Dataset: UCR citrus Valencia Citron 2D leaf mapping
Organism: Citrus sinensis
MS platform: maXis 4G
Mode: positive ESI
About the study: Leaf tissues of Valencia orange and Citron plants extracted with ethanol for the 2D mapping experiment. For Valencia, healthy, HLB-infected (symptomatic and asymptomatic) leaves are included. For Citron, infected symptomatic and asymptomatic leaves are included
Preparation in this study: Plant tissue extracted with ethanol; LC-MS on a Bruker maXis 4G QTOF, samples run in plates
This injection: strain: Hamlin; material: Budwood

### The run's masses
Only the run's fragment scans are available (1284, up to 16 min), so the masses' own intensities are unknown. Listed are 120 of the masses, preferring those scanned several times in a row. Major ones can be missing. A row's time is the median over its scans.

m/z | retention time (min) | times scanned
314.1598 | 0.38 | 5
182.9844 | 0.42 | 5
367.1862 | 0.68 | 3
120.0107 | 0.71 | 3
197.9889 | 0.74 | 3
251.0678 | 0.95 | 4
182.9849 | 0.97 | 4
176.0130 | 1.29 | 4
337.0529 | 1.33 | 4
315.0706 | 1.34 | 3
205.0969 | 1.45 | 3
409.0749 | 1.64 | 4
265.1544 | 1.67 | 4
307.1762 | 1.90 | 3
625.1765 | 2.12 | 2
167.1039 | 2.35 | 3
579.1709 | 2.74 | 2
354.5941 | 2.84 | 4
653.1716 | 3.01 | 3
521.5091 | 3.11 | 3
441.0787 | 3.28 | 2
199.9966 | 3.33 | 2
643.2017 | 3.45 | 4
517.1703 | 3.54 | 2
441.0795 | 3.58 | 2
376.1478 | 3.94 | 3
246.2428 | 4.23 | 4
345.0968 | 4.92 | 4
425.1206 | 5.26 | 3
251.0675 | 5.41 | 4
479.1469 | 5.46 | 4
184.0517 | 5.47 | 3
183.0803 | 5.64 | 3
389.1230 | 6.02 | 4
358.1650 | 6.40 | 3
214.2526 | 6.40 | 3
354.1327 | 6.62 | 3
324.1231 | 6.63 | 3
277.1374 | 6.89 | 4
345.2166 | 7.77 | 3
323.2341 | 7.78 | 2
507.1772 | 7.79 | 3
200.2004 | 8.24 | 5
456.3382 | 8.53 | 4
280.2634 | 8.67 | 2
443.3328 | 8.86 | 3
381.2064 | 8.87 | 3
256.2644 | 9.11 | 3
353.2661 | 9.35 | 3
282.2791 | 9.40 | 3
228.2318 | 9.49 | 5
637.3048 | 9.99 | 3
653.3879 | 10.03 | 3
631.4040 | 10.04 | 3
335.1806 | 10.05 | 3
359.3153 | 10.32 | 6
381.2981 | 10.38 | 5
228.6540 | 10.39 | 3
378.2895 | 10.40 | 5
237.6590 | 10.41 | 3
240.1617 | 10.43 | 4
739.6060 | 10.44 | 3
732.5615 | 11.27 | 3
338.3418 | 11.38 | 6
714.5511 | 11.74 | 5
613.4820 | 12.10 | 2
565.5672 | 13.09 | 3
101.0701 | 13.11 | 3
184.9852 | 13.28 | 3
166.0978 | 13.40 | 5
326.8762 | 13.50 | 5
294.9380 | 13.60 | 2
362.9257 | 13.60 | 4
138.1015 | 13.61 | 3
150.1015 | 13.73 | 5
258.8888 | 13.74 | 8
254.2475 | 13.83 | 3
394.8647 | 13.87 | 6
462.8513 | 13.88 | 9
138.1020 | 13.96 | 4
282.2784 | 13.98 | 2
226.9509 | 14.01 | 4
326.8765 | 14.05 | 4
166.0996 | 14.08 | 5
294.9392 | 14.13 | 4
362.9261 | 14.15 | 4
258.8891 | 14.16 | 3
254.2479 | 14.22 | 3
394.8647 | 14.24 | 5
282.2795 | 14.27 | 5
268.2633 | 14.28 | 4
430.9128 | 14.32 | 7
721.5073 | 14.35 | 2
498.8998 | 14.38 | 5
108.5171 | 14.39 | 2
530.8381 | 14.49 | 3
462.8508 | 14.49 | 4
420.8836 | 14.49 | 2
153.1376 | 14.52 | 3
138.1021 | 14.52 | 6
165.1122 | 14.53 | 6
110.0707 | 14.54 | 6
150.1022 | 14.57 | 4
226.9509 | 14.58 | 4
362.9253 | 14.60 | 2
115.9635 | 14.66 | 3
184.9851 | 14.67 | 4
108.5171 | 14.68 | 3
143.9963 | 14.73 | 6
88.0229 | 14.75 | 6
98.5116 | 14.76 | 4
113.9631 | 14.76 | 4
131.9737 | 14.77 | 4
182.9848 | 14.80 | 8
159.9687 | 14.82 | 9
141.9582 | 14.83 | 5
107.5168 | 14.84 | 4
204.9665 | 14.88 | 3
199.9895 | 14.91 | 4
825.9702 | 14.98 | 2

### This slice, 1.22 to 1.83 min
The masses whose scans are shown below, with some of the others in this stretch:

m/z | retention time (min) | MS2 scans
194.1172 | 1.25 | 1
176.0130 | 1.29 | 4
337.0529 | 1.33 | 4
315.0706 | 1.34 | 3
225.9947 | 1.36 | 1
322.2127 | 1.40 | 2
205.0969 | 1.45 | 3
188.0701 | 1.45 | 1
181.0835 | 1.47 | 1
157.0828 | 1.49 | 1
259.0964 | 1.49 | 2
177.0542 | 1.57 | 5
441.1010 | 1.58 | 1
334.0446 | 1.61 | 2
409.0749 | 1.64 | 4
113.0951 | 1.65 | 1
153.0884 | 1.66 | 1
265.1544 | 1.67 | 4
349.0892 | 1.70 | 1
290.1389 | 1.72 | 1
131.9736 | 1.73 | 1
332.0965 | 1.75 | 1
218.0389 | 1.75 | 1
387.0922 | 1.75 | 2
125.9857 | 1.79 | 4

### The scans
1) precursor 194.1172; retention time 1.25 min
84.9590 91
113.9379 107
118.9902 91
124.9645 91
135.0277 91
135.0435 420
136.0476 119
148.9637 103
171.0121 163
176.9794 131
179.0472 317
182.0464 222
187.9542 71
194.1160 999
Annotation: Ion formula probably C11H16NO2+.

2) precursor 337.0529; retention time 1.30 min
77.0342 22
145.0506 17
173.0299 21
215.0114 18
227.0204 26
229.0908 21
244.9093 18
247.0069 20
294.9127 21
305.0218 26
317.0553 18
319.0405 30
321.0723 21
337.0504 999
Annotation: Composition C13H14NaO9+; not identified further. Another ion of the same compound would help confirm this.

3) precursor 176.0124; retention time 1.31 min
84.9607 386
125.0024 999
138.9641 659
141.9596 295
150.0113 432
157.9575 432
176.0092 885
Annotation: Reads as inorganic or metal-containing ion.

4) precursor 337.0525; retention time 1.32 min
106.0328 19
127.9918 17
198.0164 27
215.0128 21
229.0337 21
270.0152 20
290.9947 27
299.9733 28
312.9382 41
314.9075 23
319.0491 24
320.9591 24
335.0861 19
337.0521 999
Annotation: Composition C13H14NaO9+; not identified further. Another ion of the same compound would help confirm this.

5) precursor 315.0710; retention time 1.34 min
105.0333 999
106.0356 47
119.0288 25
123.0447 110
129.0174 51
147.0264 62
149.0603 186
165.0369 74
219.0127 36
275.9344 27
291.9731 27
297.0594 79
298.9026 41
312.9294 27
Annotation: Ion formula probably C13H15O9+. Another ion of the same compound would help confirm this.
Peak assignments:
  105.0333: C7H5O+
  129.0174: C5H5O4+ loss of C8H10O5
  297.0594: C13H13O8+ loss of H2O

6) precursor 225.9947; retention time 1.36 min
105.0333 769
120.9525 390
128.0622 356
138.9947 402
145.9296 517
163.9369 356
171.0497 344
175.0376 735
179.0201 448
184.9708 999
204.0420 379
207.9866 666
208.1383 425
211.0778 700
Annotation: No formula scored well. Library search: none.

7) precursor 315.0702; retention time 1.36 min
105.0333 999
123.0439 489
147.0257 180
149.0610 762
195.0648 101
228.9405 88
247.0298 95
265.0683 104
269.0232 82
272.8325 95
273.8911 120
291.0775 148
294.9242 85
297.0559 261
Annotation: Tentatively 2-benzoyloxy-3,4,5-trihydroxyhexanedioic acid, O=C(OC(C(=O)O)C(O)C(O)C(O)C(=O)O)c1ccccc1 (C13H14O9, [M+H]+). This scan alone may not settle the call.
Possible structures for C13H14O9 [M+H]+ (probability):
  59% 2-benzoyloxy-3,4,5-trihydroxyhexanedioic acid, O=C(OC(C(=O)O)C(O)C(O)C(O)C(=O)O)c1ccccc1
  41% something else
Peak assignments:
  105.0333: C7H5O+
  123.0439: C7H7O2+ loss of C6H8O7
  195.0648: C10H11O4+ loss of C3H4O5

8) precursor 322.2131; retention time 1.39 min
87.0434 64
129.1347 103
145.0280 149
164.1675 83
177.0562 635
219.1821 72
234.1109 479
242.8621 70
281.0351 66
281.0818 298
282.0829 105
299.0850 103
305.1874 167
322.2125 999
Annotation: C17H28N3O3+; most likely C17H27N3O3 as [M+H]+. No structure assigned. This scan alone may not settle the call.
Possible structures for C17H27N3O3 [M+H]+ (probability):
  16% COc1cc(C=CC(=O)NCCCCNCCCN)ccc1O
  9% COc1cc(C=CC(=O)NCCCNCCCCN)ccc1O (in silico)
  75% something else
Peak assignments:
  87.0434: C4H7O2+
  145.0280: C9H5O2+
  177.0562: C13H7N+•
  234.1109: C13H16NO3+ loss of C4H12N2
  322.2125: C17H28N3O3+ precursor

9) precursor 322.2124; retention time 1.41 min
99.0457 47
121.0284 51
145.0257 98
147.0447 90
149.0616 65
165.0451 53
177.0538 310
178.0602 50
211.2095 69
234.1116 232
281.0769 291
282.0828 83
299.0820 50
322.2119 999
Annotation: Ion formula probably C17H28N3O3+.

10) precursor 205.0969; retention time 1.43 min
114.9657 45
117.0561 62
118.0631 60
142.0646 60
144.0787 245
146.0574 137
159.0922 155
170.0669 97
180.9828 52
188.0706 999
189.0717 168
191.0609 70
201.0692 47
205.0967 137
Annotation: C11H13N2O2+; most likely C11H12N2O2 as [M+H]+. No structure assigned.
Possible structures for C11H12N2O2 [M+H]+ (probability):
  10% Tryptophan, NC(Cc1c[nH]c2ccccc12)C(=O)O
  8% 2-(1H-indol-3-ylmethylamino)acetic acid, O=C(O)CNCc1c[nH]c2ccccc12
  82% something else
Peak assignments:
  142.0646: C10H8N+ loss of CH5NO2
  188.0706: C11H10NO2+ loss of NH3
  205.0967: C11H13N2O2+ precursor

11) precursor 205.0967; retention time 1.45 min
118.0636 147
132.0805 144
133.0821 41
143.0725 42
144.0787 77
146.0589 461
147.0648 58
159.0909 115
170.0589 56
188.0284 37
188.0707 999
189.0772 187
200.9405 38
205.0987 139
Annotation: [M+H]+ of C11H12N2O2, probably Tryptophan, NC(Cc1c[nH]c2ccccc12)C(=O)O. Class: Indoles and derivatives.
Possible structures for C11H12N2O2 [M+H]+ (probability):
  82% Tryptophan, NC(Cc1c[nH]c2ccccc12)C(=O)O
  18% something else
Peak assignments:
  132.0805: C9H10N+ (piece *Cc1c[nH]c2ccccc12)
  146.0589: C9H8NO+ loss of C2H5NO
  159.0909: C10H11N2+ tryptophan immonium
  170.0589: C11H8NO+ loss of H2O + NH3
  188.0707: C11H10NO2+ loss of NH3
  189.0772: C11H11NO2+•
  205.0987: C11H13N2O2+ precursor

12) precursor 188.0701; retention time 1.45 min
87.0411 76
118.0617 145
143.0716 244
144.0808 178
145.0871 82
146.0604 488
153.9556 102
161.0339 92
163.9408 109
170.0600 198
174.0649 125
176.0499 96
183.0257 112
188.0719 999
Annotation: Comes out with scan 11, and together they fit one molecule, C11H12N2O2, as [M+H]+ there and [M+H-NH3]+ here. Without that clue: Neutral losses: H2O to 170.0600, CO2 to 144.0808. No formula scored well. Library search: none.

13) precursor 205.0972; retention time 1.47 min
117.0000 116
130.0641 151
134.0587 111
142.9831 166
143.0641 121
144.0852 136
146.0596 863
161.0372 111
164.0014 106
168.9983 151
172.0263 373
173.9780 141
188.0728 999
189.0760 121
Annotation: C11H13N2O2+; most likely C11H12N2O2 as [M+H]+. No structure assigned.

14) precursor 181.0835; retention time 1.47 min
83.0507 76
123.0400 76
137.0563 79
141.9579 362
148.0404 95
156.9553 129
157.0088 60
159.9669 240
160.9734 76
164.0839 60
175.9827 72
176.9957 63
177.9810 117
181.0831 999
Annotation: Reads as inorganic or metal-containing ion. This scan alone may not settle the call.

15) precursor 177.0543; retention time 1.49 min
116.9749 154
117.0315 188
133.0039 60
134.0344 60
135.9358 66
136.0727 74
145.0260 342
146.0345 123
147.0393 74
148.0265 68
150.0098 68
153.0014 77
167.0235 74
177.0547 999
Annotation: C10H9O3+; most likely C10H8O3 as [M+H]+. No structure assigned.

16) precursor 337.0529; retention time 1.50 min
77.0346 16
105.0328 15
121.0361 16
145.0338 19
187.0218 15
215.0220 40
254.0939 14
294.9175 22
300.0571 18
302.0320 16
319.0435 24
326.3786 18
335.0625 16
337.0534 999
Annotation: Comes out with scan 7, and together they fit one molecule, C13H14O9, as [M+H]+ there and [M+Na]+ here. That would make the ion C13H14NaO9+.

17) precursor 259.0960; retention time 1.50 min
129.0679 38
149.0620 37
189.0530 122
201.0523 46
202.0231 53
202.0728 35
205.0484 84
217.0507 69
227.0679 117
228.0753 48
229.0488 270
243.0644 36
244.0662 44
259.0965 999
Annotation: Composition C15H15O4+; not identified further.

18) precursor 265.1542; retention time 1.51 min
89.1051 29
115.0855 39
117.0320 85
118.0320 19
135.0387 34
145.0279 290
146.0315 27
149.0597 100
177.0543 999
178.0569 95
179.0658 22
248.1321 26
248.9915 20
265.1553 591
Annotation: Ranked ion formulas (unconfirmed): C14H21N2O3+, score 0.25. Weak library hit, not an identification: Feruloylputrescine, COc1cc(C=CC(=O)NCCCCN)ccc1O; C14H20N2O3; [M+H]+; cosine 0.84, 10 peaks.

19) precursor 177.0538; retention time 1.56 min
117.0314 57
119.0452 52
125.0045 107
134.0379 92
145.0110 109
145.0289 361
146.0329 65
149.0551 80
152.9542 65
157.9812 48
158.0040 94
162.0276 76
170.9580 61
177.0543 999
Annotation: Composition C10H9O3+; not identified further. This scan alone may not settle the call.

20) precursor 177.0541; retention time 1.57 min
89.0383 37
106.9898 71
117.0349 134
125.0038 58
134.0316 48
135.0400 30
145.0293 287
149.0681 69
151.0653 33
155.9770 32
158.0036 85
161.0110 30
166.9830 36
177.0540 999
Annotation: Composition C10H9O3+; not identified further. This scan alone may not settle the call.

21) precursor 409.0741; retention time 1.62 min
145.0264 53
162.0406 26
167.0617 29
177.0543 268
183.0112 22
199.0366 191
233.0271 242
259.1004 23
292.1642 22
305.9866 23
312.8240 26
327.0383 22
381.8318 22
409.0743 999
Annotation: C16H18NaO11+; most likely C16H18O11 as [M+Na]+. No structure assigned. This scan alone may not settle the call.
Possible structures for C16H18O11 [M+Na]+ (probability):
  10% O-Feruloylgalactaric acid, COc1cc(C=CC(=O)OC(C(=O)O)C(O)C(O)C(O)C(=O)O)ccc1O
  90% something else
Peak assignments:
  177.0543: C10H9O3+
  199.0366: C10H8NaO3+
  409.0743: C16H18NaO11+ precursor

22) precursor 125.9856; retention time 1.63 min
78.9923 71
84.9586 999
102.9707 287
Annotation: Probably not a sample metabolite as such: calcium adduct ion, CaC3H4NO2+. This scan alone may not settle the call.

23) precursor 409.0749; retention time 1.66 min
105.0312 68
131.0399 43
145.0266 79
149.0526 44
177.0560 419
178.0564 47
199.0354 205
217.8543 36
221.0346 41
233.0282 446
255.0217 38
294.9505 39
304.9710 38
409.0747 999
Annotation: [M+Na]+ of C16H18O11, probably O-Feruloylgalactaric acid, COc1cc(C=CC(=O)OC(C(=O)O)C(O)C(O)C(O)C(=O)O)ccc1O. Class: Organooxygen compounds. This scan alone may not settle the call.
Possible structures for C16H18O11 [M+Na]+ (probability):
  78% O-Feruloylgalactaric acid, COc1cc(C=CC(=O)OC(C(=O)O)C(O)C(O)C(O)C(=O)O)ccc1O
  22% something else
Peak assignments:
  105.0312: C5H6NaO+
  199.0354: C10H8NaO3+
  233.0282: C8H9O8+ loss of C8H9NaO3
  409.0747: C16H18NaO11+ precursor

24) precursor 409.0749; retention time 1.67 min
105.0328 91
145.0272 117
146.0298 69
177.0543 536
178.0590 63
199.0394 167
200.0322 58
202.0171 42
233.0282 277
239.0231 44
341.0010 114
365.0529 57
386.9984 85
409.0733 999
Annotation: [M+Na]+ of C16H18O11, probably O-Feruloylgalactaric acid, COc1cc(C=CC(=O)OC(C(=O)O)C(O)C(O)C(O)C(=O)O)ccc1O. Class: Organooxygen compounds. This scan alone may not settle the call.
Possible structures for C16H18O11 [M+Na]+ (probability):
  79% O-Feruloylgalactaric acid, COc1cc(C=CC(=O)OC(C(=O)O)C(O)C(O)C(O)C(=O)O)ccc1O
  21% something else
Peak assignments:
  105.0328: C7H5O+
  145.0272: C9H5O2+
  177.0543: C10H9O3+ feruloyl acylium
  233.0282: C8H9O8+ loss of C8H9NaO3
  409.0733: C16H18NaO11+ precursor

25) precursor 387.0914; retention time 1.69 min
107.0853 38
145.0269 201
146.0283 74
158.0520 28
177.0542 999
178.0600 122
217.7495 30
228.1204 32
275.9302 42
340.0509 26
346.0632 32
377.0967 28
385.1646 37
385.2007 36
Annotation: C16H19O11+; most likely C16H18O11 as [M+H]+. No structure assigned. This scan alone may not settle the call.
Peak assignments:
  145.0269: C9H5O2+
  177.0542: C10H9O3+

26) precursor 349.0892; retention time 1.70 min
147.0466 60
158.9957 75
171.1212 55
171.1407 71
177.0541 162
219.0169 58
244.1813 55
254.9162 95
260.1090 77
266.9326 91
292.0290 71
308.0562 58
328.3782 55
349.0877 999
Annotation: Ion formula probably C15H18NaO8+. Another ion of the same compound would help confirm this.

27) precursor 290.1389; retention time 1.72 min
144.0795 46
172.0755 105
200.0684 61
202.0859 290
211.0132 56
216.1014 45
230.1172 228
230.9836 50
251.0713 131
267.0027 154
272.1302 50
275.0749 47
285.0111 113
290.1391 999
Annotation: Composition C16H20NO4+; not identified further. This scan alone may not settle the call.

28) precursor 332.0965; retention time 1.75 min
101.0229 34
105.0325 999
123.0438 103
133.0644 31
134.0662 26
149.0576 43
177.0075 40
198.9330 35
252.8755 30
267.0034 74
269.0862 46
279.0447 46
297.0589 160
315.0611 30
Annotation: Tentatively 2-benzoyloxy-3,4,5-trihydroxyhexanedioic acid, O=C(OC(C(=O)O)C(O)C(O)C(O)C(=O)O)c1ccccc1 (C13H14O9, [M+NH4]+).
Possible structures for C13H14O9 [M+NH4]+ (probability):
  53% 2-benzoyloxy-3,4,5-trihydroxyhexanedioic acid, O=C(OC(C(=O)O)C(O)C(O)C(O)C(=O)O)c1ccccc1
  47% something else
Peak assignments:
  105.0325: C7H5O+
  123.0438: C7H7O2+
  297.0589: C13H13O8+ loss of H2O + NH3

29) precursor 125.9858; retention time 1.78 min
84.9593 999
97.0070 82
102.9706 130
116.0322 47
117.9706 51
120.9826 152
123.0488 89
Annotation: Probably not a sample metabolite as such: calcium adduct ion, CaC3H4NO2+.

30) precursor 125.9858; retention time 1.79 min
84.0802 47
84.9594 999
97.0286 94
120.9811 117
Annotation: Reads as inorganic or metal-containing ion.

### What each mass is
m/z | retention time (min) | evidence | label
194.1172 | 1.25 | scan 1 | tentatively C11H16NO2+
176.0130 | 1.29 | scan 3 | probably an inorganic or metal-containing ion
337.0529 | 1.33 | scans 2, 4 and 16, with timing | probably [M+Na]+ of the molecule that gives 315.0706 (C13H14O9)
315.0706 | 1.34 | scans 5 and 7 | tentatively 2-benzoyloxy-3,4,5-trihydroxyhexanedioic acid, C13H14O9 [M+H]+
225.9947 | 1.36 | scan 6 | no label
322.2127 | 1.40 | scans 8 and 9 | probably C17H27N3O3 [M+H]+
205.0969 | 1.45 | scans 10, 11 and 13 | likely Tryptophan, C11H12N2O2 [M+H]+
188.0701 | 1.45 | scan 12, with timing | probably [M+H-NH3]+ of the molecule that gives 205.0969 (likely Tryptophan)
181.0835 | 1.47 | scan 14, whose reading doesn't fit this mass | no label
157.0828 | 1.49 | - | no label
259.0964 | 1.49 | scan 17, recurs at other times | probably C15H15O4+ (perhaps background, or a peak's tail)
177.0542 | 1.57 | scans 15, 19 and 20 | probably C10H8O3 [M+H]+
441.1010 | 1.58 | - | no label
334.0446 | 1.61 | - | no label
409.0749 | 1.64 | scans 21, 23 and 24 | likely O-Feruloylgalactaric acid, C16H18O11 [M+Na]+
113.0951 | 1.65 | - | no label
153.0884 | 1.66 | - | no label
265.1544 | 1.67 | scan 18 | no label
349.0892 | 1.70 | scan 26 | tentatively C15H18NaO8+
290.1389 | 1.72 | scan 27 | probably C16H20NO4+
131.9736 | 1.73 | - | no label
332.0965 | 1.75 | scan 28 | tentatively 2-benzoyloxy-3,4,5-trihydroxyhexanedioic acid, C13H14O9 [M+NH4]+
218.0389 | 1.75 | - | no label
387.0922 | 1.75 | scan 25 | probably C16H18O11 [M+H]+
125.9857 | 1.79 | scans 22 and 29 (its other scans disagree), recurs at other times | probably a calcium adduct ion (perhaps background, or a peak's tail)

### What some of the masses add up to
- At 1.34 min, 2 masses probably come from one molecule, tentatively 2-benzoyloxy-3,4,5-trihydroxyhexanedioic acid (C13H14O9): 315.0706 [M+H]+ and 337.0529 [M+Na]+.
- At 1.45 min, 2 masses probably come from one molecule, likely Tryptophan (C11H12N2O2): 205.0969 [M+H]+ and 188.0701 [M+H-NH3]+.